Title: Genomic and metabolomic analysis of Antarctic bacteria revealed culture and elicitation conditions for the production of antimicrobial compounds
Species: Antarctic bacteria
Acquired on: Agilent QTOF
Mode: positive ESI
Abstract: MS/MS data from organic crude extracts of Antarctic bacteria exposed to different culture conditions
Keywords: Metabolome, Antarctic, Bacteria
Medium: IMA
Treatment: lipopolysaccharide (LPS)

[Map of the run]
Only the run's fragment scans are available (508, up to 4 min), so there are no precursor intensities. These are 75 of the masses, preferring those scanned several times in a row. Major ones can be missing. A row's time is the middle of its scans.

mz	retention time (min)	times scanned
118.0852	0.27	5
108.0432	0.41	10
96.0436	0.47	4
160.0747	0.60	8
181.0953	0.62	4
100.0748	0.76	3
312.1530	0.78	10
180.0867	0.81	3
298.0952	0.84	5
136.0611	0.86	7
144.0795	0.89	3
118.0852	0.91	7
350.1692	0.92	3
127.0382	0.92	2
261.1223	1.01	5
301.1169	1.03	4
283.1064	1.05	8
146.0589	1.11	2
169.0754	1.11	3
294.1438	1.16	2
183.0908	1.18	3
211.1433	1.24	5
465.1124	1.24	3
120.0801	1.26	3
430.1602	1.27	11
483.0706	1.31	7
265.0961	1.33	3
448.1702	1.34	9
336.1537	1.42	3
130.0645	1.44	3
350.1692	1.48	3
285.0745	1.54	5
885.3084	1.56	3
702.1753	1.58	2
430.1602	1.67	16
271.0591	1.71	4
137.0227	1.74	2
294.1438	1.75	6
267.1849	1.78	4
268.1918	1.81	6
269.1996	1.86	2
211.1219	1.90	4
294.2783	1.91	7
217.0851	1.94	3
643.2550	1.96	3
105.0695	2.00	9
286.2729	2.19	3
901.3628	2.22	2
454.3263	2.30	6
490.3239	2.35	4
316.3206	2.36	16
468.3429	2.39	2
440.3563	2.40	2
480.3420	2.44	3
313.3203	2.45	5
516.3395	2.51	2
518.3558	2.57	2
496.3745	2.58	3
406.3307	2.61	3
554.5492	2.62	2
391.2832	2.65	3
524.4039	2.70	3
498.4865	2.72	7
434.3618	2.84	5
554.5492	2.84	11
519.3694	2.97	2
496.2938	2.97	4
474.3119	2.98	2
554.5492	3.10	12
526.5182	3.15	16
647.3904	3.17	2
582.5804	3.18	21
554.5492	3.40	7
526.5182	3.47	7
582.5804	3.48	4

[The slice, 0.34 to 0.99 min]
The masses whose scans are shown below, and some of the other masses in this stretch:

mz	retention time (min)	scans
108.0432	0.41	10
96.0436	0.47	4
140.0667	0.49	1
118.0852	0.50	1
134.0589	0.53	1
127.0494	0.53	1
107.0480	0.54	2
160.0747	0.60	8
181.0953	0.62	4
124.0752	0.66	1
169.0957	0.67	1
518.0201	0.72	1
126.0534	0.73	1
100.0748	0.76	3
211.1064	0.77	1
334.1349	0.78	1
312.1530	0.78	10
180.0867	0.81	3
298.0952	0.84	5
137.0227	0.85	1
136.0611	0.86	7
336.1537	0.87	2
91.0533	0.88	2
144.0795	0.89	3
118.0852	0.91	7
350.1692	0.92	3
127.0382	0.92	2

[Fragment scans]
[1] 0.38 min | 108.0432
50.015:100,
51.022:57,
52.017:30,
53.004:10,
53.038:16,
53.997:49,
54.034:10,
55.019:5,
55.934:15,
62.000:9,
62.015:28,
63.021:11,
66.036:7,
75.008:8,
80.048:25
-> C6H6NO+; most likely C6H5NO as [M+H]+. No structure assigned.
Candidates for C6H5NO [M+H]+, with the chance of each:
- 0.08 5-methylidenepyridin-2-one, C=C1C=CC(=O)N=C1
- 0.04 3-methylidenepyridin-2-one, C=C1C=CC=NC1=O
- 0.03 1,4-benzoquinone imine, N=C1C=CC(=O)C=C1
- 0.85 not listed
Peak assignments:
- 51.022 C4H3+ (C2H3NO lost)
- 53.038 C4H5+ (C2HNO lost)
- 53.997 C2NO+ (C4H6 lost)
- 54.034 C3H4N+ (C3H2O lost)
- 55.019 C3H3O+ (C3H3N lost)
- 80.048 C5H6N+ (CO lost)

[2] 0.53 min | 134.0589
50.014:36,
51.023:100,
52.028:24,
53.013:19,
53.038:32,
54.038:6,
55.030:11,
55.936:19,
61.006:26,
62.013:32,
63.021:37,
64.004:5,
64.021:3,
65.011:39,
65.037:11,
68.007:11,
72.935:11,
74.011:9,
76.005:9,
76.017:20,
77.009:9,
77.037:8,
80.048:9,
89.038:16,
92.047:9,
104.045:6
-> C8H8NO+; most likely C8H7NO as [M+H]+. No structure assigned.
Candidates for C8H7NO [M+H]+, with the chance of each:
- 0.33 Isoindolin-1-one, OC1=NCc2ccccc21
- 0.03 4-ethynyl-3-methyl-1H-pyridin-2-one, C#Cc1cc[nH]c(=O)c1C
- 0.64 not listed
Peak assignments:
- 51.023 C4H3+ (C4H5NO lost)
- 53.038 C4H5+ (C4H3NO lost)
- 63.021 C5H3+ (C3H5NO lost)
- 65.037 C5H5+ (C3H3NO lost)
- 77.037 C6H5+ (C2H3NO lost)
- 80.048 C5H6N+ (C3H2O lost)
- 89.038 C7H5+ (CH3NO lost)

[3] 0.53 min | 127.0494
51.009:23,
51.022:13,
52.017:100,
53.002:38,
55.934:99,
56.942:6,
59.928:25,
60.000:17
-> C5H7N2O2+; most likely C5H6N2O2 as [M+H]+. No structure assigned.
Candidates for C5H6N2O2 [M+H]+, with the chance of each:
- 0.21 5-methyl-1H-pyrazole-3-carboxylic acid, Cc1cc(C(=O)O)n[nH]1
- 0.04 2-nitrosopent-4-ynamide, C#CCC(N=O)C(N)=O
- 0.75 not listed
Peak assignments:
- 51.022 C4H3+ (CH4N2O2 lost)
- 52.017 C3H2N+ (C2H5NO2 lost)
- 53.002 C3HO+ (C2H6N2O lost)

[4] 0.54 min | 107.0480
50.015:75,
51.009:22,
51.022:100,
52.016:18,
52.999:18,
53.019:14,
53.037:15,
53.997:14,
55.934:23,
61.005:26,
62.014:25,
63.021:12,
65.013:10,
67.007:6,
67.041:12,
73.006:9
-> Tentative composition C7H7O+. This scan alone may not settle the call.
Peak assignments:
- 51.022 C4H3+ (C3H4O lost)
- 53.037 C4H5+ (C3H2O lost)
- 63.021 C5H3+ (C2H4O lost)

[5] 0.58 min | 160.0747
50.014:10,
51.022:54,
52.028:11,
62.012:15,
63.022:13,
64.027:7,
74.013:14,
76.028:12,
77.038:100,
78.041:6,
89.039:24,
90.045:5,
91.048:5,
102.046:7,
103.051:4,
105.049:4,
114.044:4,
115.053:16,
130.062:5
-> The ion is C10H10NO+.
Peak assignments:
- 51.022 C4H3+ (C6H7NO lost)
- 63.022 C5H3+ (C5H7NO lost)
- 77.038 C6H5+ (C4H5NO lost)
- 89.039 C7H5+ (C3H5NO lost)
- 115.053 C9H7+ (CH3NO lost)

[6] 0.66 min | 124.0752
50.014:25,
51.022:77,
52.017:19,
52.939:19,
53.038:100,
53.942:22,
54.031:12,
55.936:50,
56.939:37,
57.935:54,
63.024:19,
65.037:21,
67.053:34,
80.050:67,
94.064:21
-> C7H10NO+; most likely C7H9NO as [M+H]+. No structure assigned.
Peak assignments:
- 51.022 C4H3+ (C3H7NO lost)
- 52.017 C3H2N+ (C4H8O lost)
- 53.038 C4H5+ (C3H5NO lost)
- 63.024 C5H3+ (C2H7NO lost)
- 65.037 C5H5+ (C2H5NO lost)
- 67.053 C5H7+ (C2H3NO lost)
- 80.050 C5H6N+ (C2H4O lost)
- 94.064 C6H8N+ (CH2O lost)

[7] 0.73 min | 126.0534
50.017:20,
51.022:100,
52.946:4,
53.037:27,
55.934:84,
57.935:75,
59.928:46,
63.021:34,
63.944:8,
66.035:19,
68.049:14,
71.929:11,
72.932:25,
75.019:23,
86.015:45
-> Tentative composition C6H8NO2+. This ion alone may not settle the call. Some main peaks are unassigned, so the spectrum may be mixed.

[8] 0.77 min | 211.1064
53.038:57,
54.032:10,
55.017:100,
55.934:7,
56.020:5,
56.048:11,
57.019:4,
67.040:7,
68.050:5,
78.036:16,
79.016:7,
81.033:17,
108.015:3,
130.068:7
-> Tentative composition C10H15N2O3+. This scan alone may not settle the call.
Peak assignments:
- 53.038 C4H5+ (C6H10N2O3 lost)
- 55.017 C3H3O+ (C7H12N2O2 lost)
- 56.048 C3H6N+ (C7H9NO3 lost)
- 68.050 C4H6N+ (C6H9NO3 lost)
- 81.033 C5H5O+ (C5H10N2O2 lost)

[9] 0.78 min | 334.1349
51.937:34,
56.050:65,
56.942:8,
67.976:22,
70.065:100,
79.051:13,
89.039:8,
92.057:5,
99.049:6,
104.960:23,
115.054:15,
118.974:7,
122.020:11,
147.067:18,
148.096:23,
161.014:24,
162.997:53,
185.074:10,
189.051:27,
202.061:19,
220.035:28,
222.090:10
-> Tentatively Lomefloxacin, CCn1cc(C(=O)O)c(=O)c2cc(F)c(N3CCNC(C)C3)c(F)c21 or a related isomer (C17H19F2N3O3, [M+H-H2O]+).
Candidates for C17H19F2N3O3 [M+H-H2O]+, with the chance of each:
- 0.39 Lomefloxacin, CCn1cc(C(=O)O)c(=O)c2cc(F)c(N3CCNC(C)C3)c(F)c21
- 0.61 not listed
Peak assignments:
- 56.050 C3H6N+
- 70.065 C4H8N+
- 185.074 C13H10F+ (C4H8FN3O2 lost)
- 189.051 C12H7F2+ (C5H11N3O2 lost)
- 202.061 C10H8N3O2+ (C7H10F2 lost)

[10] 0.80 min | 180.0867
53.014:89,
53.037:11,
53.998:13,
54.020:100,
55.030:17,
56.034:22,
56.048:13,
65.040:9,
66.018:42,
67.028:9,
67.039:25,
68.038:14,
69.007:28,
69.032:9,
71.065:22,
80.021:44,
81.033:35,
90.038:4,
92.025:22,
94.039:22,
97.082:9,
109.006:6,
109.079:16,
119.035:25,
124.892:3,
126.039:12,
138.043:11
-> C7H10N5O+; most likely C7H9N5O as [M+H]+. No structure assigned.
Candidates, with the chance of each:
- 0.12 7-Ethyl-guanine, CC[n+]1c[nH]c2nc(N)[nH]c(=O)c21 as [M+H]+
- 0.10 CN(C)c1nc2nc[nH]c2c(=O)[nH]1 as [M+H]+
- 0.03 N2-Ethyl-guanine, CCNc1nc2nc[nH]c2c(=O)[nH]1 as [M+H]+
- 0.03 2-amino-9-ethyl-1,7-dihydropurin-9-ium-6-one, CC[n+]1c[nH]c2c(=O)[nH]c(N)nc21 as [M+H]+
- 0.72 not listed
Peak assignments:
- 53.014 C2HN2+ (C5H9N3O lost)
- 53.037 C4H5+ (C3H5N5O lost)
- 53.998 C2NO+ (C5H10N4 lost)
- 55.030 C2H3N2+ (C5H7N3O lost)
- 56.048 C3H6N+ (C4H4N4O lost)
- 67.028 C3H3N2+ (C4H7N3O lost)
- 69.007 C2HN2O+ (C5H9N3 lost)
- 94.039 C4H4N3+ (C3H6N2O lost)
- 119.035 C5H3N4+ (C2H7NO lost)

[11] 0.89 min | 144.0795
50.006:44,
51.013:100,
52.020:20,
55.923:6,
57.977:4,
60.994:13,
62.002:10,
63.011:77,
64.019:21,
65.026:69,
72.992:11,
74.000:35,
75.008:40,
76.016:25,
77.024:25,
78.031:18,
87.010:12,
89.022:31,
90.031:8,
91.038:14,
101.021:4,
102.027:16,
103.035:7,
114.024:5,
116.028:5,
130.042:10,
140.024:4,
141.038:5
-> Tentative composition C10H10N+. This scan alone may not settle the call. Some main peaks are unassigned, so the spectrum may be mixed.

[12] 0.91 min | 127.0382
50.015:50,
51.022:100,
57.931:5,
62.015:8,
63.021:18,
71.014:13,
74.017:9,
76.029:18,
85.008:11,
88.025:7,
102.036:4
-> The ion is C6H7O3+.
Peak assignments:
- 51.022 C4H3+ (C2H4O3 lost)
- 63.021 C5H3+ (CH2O2 + H2O lost)
- 71.014 C3H3O2+ (C3H4O lost)

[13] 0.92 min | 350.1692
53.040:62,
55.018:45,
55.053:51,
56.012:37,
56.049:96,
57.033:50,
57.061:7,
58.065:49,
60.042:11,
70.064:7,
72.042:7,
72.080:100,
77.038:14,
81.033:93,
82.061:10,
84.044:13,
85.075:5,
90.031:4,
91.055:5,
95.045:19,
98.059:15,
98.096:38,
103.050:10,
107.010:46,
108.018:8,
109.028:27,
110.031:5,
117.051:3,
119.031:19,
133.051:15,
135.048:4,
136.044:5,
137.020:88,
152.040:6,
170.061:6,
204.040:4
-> Tentative composition C17H24N3O5+. This ion alone may not settle the call.
Peak assignments:
- 53.040 C4H5+
- 55.018 C3H3O+
- 55.053 C4H7+
- 56.012 C2H2NO+
- 56.049 C3H6N+
- 57.033 C3H5O+
- 58.065 C3H8N+
- 70.064 C4H8N+
- 72.080 C4H10N+
- 77.038 C6H5+
- 81.033 C5H5O+
- 84.044 C4H6NO+
- 85.075 C4H9N2+
- 91.055 C7H7+
- 98.059 C5H8NO+
- 98.096 C6H12N+
- 103.050 C3H7N2O2+
- 108.018 C4H2N3O+
- 109.028 C6H5O2+
- 133.051 C5H9O4+
- 137.020 C2H5N2O5+

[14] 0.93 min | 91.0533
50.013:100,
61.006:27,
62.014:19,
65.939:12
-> Tentative composition C7H7+.

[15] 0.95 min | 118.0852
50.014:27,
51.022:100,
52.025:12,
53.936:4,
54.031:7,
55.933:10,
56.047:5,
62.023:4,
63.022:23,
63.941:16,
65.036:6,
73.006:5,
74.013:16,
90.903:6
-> The ion is C5H12NO2+. This scan alone may not settle the call.
Peak assignments:
- 51.022 C4H3+
- 62.023 CH4NO2+ (C4H8 lost)

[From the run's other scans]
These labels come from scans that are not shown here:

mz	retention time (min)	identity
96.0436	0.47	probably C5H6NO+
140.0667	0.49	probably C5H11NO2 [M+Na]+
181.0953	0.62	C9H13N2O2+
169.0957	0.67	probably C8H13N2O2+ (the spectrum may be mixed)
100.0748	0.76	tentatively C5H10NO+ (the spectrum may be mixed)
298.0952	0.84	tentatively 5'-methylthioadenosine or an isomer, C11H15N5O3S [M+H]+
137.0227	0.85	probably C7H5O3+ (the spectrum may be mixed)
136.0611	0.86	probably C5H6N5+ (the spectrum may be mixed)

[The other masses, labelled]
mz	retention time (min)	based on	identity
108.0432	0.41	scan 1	probably C6H5NO [M+H]+
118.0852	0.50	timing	probably [M+H]+ of the molecule that gives 140.0667 (C5H11NO2)
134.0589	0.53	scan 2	probably C8H7NO [M+H]+
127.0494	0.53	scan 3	probably C5H6N2O2 [M+H]+
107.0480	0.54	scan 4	tentatively C7H7O+
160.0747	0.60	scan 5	C10H10NO+
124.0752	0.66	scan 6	probably C7H9NO [M+H]+
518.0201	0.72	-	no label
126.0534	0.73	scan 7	tentatively C6H8NO2+ (the spectrum may be mixed)
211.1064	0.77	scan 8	tentatively C10H15N2O3+
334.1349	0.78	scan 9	tentatively Lomefloxacin or an isomer, C17H19F2N3O3 [M+H-H2O]+
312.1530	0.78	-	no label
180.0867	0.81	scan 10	probably C7H9N5O [M+H]+
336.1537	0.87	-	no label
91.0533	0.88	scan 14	tentatively C7H7+
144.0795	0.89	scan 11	tentatively C10H10N+ (the spectrum may be mixed)
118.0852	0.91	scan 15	probably C5H12NO2+
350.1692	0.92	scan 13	tentatively C17H24N3O5+
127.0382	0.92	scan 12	C6H7O3+

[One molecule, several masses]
- At 0.49 min, 2 masses probably come from one molecule, C5H11NO2: 140.0667 [M+Na]+ and 118.0852 [M+H]+.